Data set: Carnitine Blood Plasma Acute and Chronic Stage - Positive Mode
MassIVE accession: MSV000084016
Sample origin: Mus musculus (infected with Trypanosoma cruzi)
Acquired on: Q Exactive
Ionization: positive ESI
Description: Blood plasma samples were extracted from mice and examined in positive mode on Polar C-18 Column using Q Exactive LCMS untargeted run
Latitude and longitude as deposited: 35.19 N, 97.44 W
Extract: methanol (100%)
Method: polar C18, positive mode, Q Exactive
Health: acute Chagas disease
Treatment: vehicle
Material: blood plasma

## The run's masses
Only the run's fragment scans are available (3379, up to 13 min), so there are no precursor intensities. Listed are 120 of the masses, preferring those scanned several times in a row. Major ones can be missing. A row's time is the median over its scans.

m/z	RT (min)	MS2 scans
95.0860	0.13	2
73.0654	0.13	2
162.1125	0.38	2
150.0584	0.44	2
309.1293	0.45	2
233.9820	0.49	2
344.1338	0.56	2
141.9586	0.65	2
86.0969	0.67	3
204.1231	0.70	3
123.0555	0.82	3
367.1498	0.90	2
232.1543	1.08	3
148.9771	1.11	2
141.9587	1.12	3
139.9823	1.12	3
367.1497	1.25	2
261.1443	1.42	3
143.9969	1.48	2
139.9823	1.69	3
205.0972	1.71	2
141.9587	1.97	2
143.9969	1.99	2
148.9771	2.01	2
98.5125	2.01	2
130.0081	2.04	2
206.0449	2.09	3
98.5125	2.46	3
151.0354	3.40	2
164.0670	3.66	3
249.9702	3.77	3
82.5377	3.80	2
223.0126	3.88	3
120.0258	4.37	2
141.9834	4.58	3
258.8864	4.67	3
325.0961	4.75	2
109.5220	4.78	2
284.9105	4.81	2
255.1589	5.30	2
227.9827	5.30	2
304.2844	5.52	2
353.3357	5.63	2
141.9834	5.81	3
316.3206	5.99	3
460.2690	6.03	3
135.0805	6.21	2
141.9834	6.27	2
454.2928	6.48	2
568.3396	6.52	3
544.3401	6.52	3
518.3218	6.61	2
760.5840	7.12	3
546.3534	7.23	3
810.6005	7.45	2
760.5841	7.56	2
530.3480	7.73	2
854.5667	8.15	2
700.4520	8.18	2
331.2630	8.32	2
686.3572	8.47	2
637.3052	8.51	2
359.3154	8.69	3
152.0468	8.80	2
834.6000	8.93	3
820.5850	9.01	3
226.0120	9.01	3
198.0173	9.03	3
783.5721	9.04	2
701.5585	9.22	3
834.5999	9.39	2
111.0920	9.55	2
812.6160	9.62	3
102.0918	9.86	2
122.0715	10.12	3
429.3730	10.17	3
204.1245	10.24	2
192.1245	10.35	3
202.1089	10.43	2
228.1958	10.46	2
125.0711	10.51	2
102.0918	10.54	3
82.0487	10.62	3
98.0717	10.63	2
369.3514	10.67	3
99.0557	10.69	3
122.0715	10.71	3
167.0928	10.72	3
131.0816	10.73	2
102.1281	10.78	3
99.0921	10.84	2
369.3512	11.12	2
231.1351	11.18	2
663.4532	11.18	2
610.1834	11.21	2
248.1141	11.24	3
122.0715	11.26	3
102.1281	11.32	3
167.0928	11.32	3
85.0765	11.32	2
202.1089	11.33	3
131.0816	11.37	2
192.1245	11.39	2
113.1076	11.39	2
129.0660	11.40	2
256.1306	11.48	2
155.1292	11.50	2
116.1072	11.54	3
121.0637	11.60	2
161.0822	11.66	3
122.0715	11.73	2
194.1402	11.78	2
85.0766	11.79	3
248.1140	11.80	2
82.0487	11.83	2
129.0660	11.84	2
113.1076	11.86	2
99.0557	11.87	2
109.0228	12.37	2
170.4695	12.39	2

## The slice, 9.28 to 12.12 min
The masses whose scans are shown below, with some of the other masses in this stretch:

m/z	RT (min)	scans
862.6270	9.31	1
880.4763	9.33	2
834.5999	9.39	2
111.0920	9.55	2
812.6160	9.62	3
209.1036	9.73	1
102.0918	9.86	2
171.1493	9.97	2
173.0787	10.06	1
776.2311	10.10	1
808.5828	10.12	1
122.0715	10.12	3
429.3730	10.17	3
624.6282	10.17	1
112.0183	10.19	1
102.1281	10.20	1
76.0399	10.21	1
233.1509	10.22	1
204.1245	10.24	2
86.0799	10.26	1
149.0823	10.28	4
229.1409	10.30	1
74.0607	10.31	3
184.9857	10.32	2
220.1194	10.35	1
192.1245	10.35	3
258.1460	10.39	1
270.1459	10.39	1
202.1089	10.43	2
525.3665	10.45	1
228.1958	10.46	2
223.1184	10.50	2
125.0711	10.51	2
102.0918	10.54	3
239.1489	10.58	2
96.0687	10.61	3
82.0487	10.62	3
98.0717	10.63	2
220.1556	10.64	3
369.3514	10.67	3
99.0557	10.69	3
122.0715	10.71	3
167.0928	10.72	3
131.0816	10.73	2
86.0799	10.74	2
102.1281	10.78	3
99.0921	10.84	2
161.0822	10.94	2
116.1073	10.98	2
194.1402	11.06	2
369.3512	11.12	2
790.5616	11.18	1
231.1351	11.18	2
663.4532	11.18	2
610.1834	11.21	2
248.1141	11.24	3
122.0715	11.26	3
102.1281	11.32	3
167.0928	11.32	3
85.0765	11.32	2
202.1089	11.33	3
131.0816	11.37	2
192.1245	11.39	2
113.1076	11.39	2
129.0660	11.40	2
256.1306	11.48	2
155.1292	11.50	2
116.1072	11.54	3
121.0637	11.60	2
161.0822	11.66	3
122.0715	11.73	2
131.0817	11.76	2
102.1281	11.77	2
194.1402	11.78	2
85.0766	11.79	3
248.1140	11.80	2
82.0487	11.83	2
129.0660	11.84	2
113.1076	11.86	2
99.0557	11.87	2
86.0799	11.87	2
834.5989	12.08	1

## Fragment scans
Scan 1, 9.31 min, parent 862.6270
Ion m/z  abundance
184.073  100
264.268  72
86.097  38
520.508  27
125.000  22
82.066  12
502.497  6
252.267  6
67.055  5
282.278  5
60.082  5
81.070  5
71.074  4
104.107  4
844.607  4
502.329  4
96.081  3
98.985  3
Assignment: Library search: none. No confident formula. Low-mass fragments fit 86.097 C5H12N+, 82.066 C5H8N+, 67.055 C5H7+.

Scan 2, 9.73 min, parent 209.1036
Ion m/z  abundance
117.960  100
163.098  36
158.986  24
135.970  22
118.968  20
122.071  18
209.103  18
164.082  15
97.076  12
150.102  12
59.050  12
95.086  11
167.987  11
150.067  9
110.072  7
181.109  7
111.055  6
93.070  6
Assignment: Composition C9H13N4O2+; not identified further. A better scan would help confirm this.

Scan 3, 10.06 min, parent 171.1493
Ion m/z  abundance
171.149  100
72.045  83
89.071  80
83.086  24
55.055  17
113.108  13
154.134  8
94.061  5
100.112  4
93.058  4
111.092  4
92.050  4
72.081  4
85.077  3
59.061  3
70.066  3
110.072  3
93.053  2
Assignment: Fragment formulas: 113.108 C6H13N2+, 100.112 C6H14N+, 89.071 C3H9N2O+, 83.086 C6H11+, 72.045 C3H6NO+, 55.055 C4H7+. Likely formula C9H18N2O ([M+H]+, ion C9H19N2O+).
Chance of each structure for C9H18N2O [M+H]+: 3-Cyclohexyl-1,1-dimethylurea, CN(C)C(=O)NC1CCCCC1, p=0.27; none of these, p=0.73

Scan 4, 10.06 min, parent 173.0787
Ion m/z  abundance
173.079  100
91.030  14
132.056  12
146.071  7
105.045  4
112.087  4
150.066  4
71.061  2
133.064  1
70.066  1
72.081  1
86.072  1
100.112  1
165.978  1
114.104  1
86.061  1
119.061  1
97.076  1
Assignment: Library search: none. No confident formula. Low-mass fragments fit 112.087 C5H10N3+, 105.045 C6H5N2+, 91.030 C5H3N2+, 71.061 C3H7N2+, 70.066 C4H8N+.

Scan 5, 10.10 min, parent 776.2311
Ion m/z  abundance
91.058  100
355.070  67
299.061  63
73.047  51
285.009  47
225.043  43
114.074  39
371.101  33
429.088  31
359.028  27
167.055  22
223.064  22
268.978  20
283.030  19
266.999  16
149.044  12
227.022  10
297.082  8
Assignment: Likely siloxane background ion.

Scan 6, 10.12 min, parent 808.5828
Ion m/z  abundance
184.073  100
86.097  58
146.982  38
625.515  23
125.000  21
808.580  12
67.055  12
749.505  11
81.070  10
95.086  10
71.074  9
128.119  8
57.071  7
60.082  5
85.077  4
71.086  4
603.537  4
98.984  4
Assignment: Tentative composition C44H84NNaO8P+.

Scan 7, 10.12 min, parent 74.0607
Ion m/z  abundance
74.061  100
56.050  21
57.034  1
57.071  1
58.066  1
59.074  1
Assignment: Fragments: 57.034 C3H5O+, 56.050 C3H6N+. Tentative composition C3H8NO+.
Chance of each structure for C3H7NO [M+H]+: 2-aminoprop-2-en-1-ol, C=C(N)CO, p=0.15; N-Methylacetamide, CNC(C)=O, p=0.11; Propanamide, CCC(N)=O, p=0.09; 3-aminoprop-2-en-1-ol, NC=CCO, p=0.08; Aminoacetone, CC(=O)CN, p=0.07; none of these, p=0.50

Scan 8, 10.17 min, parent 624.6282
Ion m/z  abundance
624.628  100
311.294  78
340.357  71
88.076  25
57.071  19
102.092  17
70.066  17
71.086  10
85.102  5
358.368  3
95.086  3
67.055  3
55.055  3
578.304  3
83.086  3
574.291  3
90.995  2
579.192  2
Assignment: Composition C40H82NO3+; not identified further. Class: Fatty Acyls.

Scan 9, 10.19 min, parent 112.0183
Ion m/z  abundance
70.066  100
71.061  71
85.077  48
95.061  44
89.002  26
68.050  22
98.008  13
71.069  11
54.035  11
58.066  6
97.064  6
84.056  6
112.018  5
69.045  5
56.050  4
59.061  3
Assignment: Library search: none. No confident formula.

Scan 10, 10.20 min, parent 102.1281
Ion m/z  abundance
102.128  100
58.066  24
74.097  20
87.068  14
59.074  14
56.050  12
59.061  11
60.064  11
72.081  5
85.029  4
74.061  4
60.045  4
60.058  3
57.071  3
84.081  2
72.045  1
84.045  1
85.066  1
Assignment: Tentatively Triethylamine, CCN(CC)CC (C6H15N, [M+H]+). Class: Organonitrogen compounds.
Chance of each structure for C6H15N [M+H]+: Triethylamine, CCN(CC)CC, p=0.57; N,N-dimethylbutylamine, CCCCN(C)C, p=0.04; hexylamine, CCCCCCN, p=0.03; none of these, p=0.36

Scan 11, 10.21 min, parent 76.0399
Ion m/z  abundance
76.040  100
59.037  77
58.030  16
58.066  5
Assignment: Tentative composition C2H6NO2+.
Chance of each structure for C2H5NO2 [M+H]+: N,N-dihydroxyethenamine, C=CN(O)O, p=0.11; Glycine, NCC(=O)O, p=0.08; Nitroethane, CC[N+](=O)[O-], p=0.06; 2-hydroxyacetamide, NC(=O)CO, p=0.05; Acetohydroxamic acid, CC(=O)NO, p=0.04; none of these, p=0.66

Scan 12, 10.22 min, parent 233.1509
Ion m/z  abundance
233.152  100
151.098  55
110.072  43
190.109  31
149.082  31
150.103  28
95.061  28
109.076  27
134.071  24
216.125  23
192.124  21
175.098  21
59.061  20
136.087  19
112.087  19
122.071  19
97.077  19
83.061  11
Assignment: Composition C11H17N6+; not identified further. A better scan would help confirm this.

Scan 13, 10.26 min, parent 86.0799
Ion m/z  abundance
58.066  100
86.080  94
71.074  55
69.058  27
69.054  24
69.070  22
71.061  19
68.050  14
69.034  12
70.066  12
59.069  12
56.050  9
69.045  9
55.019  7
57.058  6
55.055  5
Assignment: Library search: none. No confident formula. Losses from the precursor: NH3 to 69.054.

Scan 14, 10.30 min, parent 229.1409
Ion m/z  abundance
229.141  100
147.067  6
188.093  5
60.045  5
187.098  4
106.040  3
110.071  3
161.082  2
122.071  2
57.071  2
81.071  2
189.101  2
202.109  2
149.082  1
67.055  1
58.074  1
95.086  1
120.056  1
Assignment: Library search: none. No confident formula. Low-mass fragments fit 122.071 C6H8N3+, 120.056 C6H6N3+, 110.071 C5H8N3+, 106.040 C5H4N3+, 57.071 C4H9+.

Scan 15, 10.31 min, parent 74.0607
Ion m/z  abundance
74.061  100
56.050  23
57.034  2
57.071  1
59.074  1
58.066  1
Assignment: Tentative composition C3H8NO+.
Chance of each structure for C3H7NO [M+H]+: 2-aminoprop-2-en-1-ol, C=C(N)CO, p=0.15; N-Methylacetamide, CNC(C)=O, p=0.11; Propanamide, CCC(N)=O, p=0.09; 3-aminoprop-2-en-1-ol, NC=CCO, p=0.08; Aminoacetone, CC(=O)CN, p=0.07; none of these, p=0.50

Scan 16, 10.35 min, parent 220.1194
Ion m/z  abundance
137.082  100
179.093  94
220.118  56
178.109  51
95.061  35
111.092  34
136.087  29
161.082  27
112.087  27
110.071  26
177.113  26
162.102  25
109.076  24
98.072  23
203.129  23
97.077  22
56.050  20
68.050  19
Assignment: Tentative composition C10H14N5O+.

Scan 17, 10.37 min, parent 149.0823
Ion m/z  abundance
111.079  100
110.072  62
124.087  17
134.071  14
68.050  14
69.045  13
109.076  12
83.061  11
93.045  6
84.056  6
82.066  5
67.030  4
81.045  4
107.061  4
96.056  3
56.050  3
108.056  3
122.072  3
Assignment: Assigned ions: 110.072 C5H8N3+, 69.045 C3H5N2+, 68.050 C4H6N+. Tentative composition C7H9N4+.

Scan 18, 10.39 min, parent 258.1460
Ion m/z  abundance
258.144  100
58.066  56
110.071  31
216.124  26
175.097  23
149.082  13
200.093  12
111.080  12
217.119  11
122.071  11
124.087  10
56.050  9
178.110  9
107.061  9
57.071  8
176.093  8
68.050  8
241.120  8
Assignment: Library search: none. Ranked ion formulas (unconfirmed): C11H20N3O4+ 0.46. Losses from the precursor: NH3 to 241.120. Low-mass fragments fit 124.087 C6H10N3+, 122.071 C6H8N3+, 110.071 C5H8N3+, 58.066 C3H8N+, 56.050 C3H6N+.

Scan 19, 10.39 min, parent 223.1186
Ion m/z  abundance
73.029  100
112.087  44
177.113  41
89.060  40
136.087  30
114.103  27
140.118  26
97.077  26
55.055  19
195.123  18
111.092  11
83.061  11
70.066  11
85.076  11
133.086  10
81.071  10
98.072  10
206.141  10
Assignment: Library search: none. Ranked ion formulas (unconfirmed): C10H15N4O2+ 0.53. Assuming C10H15N4O2+: fragments: 136.087 C7H10N3+, 112.087 C5H10N3+, 73.029 C3H5O2+. Losses from the precursor: CH2O2 to 177.113.

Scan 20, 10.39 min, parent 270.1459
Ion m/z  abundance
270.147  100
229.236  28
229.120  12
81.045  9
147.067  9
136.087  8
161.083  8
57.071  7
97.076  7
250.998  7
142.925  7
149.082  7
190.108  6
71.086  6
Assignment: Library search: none. No confident formula. Low-mass fragments fit 136.087 C7H10N3+, 97.076 C5H9N2+, 81.045 C4H5N2+, 71.086 C5H11+.

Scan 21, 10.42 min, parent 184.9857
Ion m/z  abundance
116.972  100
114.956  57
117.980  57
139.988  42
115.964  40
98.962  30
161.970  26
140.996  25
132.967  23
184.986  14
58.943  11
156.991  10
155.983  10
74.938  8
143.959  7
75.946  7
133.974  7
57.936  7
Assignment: Likely inorganic or metal-containing ion.

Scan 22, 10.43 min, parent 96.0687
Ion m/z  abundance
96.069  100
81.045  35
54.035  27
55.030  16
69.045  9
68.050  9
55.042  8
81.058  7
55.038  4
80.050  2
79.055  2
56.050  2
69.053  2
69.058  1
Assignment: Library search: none. No confident formula. Low-mass fragments fit 81.045 C4H5N2+, 69.045 C3H5N2+, 68.050 C4H6N+, 55.030 C2H3N2+, 54.035 C3H4N+.

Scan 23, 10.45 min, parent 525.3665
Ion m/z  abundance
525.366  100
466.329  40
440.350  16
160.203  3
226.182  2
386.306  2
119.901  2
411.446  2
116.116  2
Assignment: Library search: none. Ranked ion formulas (unconfirmed): C30H50N2NaO4+ 0.09.

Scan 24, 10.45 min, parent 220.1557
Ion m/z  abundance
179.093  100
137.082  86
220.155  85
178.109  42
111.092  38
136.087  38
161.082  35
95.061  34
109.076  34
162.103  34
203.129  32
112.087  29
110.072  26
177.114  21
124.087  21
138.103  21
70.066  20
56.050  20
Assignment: Peaks explained: 178.109 C8H12N5+, 161.082 C8H9N4+, 137.082 C6H9N4+, 136.087 C7H10N3+, 111.092 C6H11N2+, 95.061 C5H7N2+. Tentative composition C11H18N5+.

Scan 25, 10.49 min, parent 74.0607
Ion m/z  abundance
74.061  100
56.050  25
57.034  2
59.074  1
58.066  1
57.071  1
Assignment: Tentative composition C3H8NO+.
Chance of each structure for C3H7NO [M+H]+: 2-aminoprop-2-en-1-ol, C=C(N)CO, p=0.15; N-Methylacetamide, CNC(C)=O, p=0.11; Propanamide, CCC(N)=O, p=0.09; 3-aminoprop-2-en-1-ol, NC=CCO, p=0.08; Aminoacetone, CC(=O)CN, p=0.07; none of these, p=0.50

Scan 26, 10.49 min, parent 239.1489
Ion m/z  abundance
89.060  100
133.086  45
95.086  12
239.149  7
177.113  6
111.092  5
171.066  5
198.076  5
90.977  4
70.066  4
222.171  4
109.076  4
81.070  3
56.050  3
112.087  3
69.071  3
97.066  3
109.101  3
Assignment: Assigned ions: 177.113 C8H17O4+, 133.086 C6H13O3+, 95.086 C7H11+, 89.060 C4H9O2+. [M+H]+ of C10H22O6, probably pentaethylene glycol, OCCOCCOCCOCCOCCO. Class: Organooxygen compounds.
Chance of each structure for C10H22O6 [M+H]+: pentaethylene glycol, OCCOCCOCCOCCOCCO, p=0.87; none of these, p=0.13

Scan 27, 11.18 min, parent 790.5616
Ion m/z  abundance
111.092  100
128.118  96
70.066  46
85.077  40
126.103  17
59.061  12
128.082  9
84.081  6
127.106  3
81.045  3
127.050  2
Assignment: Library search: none. No confident formula. Low-mass fragments fit 128.118 C6H14N3+, 126.103 C6H12N3+, 111.092 C6H11N2+, 85.077 C4H9N2+, 70.066 C4H8N+.

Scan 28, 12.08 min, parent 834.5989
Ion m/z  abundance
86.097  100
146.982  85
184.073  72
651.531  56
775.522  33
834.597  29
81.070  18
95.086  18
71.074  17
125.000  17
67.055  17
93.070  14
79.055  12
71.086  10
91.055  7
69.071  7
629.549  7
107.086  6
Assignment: Likely formula C46H86NO8P ([M+Na]+, ion C46H86NNaO8P+). Class: Glycerophospholipids.

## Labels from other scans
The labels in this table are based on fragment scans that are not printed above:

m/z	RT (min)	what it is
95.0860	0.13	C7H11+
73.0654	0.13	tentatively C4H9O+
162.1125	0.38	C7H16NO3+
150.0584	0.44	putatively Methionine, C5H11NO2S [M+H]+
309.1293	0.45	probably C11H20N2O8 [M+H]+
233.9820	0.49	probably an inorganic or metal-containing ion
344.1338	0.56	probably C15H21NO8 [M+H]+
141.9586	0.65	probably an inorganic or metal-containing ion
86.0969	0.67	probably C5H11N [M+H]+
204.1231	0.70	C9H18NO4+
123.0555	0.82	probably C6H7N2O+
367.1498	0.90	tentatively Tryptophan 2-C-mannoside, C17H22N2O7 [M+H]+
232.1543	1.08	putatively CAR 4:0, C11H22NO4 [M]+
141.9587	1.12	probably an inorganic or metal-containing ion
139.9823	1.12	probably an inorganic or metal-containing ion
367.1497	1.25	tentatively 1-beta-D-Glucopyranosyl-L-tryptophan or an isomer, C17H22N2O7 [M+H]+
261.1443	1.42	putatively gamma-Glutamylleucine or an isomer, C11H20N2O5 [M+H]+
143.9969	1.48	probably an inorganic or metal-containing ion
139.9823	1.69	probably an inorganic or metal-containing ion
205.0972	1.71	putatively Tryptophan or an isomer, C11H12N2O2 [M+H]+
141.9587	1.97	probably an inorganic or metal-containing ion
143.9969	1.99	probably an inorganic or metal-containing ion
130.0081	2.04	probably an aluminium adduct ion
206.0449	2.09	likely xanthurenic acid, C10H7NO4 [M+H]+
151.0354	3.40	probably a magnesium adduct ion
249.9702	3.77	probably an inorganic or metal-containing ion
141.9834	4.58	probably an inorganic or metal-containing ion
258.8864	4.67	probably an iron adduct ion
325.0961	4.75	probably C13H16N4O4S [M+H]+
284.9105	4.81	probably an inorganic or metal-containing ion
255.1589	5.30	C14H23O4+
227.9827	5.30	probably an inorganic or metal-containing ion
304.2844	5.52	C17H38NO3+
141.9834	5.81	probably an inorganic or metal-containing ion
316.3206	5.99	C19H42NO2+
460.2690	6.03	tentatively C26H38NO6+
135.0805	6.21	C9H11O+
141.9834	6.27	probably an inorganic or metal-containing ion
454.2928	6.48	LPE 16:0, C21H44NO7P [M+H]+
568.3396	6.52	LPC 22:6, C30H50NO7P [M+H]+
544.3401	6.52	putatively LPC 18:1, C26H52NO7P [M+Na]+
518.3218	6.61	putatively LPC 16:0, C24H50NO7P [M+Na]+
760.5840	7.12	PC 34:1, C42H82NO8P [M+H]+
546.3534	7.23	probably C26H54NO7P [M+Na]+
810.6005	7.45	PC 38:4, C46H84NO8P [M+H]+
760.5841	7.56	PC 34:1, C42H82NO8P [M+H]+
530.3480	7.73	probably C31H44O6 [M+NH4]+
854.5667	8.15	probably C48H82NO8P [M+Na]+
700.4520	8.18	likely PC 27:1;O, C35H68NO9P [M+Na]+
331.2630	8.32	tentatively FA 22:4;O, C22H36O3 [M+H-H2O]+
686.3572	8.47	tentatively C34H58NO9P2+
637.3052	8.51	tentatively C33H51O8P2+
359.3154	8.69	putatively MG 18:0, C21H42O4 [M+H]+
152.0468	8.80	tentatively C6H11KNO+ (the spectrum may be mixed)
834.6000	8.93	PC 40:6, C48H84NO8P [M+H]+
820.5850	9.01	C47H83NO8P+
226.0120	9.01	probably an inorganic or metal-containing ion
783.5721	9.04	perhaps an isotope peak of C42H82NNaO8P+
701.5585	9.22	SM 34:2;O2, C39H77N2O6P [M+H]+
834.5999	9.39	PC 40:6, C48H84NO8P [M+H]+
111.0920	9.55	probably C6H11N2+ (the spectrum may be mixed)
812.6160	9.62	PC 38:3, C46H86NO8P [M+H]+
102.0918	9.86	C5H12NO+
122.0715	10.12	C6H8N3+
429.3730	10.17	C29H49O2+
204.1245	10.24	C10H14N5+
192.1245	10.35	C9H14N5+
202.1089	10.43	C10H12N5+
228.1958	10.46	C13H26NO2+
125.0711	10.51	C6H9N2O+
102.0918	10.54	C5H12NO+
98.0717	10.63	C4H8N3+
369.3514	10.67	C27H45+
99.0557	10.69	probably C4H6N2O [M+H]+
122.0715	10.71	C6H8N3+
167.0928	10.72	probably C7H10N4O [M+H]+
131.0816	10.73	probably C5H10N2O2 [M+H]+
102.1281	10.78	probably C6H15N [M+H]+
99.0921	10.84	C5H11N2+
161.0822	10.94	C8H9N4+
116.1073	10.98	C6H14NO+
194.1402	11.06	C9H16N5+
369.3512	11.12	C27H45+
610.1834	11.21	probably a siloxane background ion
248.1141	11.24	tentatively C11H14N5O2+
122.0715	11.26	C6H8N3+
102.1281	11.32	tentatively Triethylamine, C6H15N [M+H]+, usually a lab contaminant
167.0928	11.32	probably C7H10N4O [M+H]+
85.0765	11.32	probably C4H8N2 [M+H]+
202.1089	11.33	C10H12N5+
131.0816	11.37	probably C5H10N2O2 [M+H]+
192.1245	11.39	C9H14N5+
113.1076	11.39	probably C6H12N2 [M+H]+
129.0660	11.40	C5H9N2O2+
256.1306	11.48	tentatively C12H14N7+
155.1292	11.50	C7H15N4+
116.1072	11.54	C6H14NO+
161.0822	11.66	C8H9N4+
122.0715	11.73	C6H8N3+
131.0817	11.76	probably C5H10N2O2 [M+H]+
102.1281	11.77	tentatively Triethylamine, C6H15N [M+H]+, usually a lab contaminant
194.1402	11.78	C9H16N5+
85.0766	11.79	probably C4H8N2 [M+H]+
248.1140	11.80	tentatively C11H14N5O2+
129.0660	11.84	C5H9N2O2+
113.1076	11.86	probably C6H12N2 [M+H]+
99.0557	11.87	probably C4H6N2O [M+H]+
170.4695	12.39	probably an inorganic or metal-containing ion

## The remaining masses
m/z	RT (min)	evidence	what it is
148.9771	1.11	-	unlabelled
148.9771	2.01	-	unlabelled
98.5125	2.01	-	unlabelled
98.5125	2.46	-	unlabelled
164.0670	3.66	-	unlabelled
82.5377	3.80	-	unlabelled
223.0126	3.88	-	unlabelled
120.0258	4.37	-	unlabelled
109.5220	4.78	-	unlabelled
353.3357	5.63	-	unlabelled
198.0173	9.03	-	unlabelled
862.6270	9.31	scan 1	unlabelled
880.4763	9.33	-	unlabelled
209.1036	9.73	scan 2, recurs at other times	probably C9H13N4O2+ (perhaps background, or a peak's tail)
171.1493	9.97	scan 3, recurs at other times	probably C9H18N2O [M+H]+ (perhaps background, or a peak's tail)
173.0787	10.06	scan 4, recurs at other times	unlabelled (perhaps background, or a peak's tail)
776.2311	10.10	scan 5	probably a siloxane background ion
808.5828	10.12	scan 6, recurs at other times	tentatively C44H84NNaO8P+ (perhaps background, or a peak's tail)
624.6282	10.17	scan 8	C40H82NO3+
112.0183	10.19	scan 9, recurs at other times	unlabelled (perhaps background, or a peak's tail)
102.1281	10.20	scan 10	tentatively Triethylamine, C6H15N [M+H]+, usually a lab contaminant
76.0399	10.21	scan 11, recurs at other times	tentatively C2H6NO2+ (perhaps background, or a peak's tail)
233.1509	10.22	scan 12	probably C11H17N6+
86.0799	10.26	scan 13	unlabelled
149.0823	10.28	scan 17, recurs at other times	tentatively C7H9N4+ (perhaps background, or a peak's tail)
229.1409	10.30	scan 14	unlabelled
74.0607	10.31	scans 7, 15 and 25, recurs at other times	tentatively C3H8NO+ (perhaps background, or a peak's tail)
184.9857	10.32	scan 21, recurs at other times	probably an inorganic or metal-containing ion (perhaps background, or a peak's tail)
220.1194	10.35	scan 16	tentatively C10H14N5O+
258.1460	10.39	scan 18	unlabelled
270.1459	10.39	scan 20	unlabelled
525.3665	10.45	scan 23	unlabelled
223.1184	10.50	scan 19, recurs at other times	unlabelled (perhaps background, or a peak's tail)
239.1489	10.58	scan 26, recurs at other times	likely pentaethylene glycol, C10H22O6 [M+H]+, usually a lab contaminant (perhaps background, or a peak's tail)
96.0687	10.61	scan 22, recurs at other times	unlabelled (perhaps background, or a peak's tail)
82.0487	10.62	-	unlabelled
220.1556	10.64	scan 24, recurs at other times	tentatively C11H18N5+ (perhaps background, or a peak's tail)
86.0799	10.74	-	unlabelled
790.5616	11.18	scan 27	unlabelled
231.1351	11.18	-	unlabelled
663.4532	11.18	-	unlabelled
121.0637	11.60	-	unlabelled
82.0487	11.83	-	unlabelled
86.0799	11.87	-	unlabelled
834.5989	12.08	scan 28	probably C46H86NO8P [M+Na]+
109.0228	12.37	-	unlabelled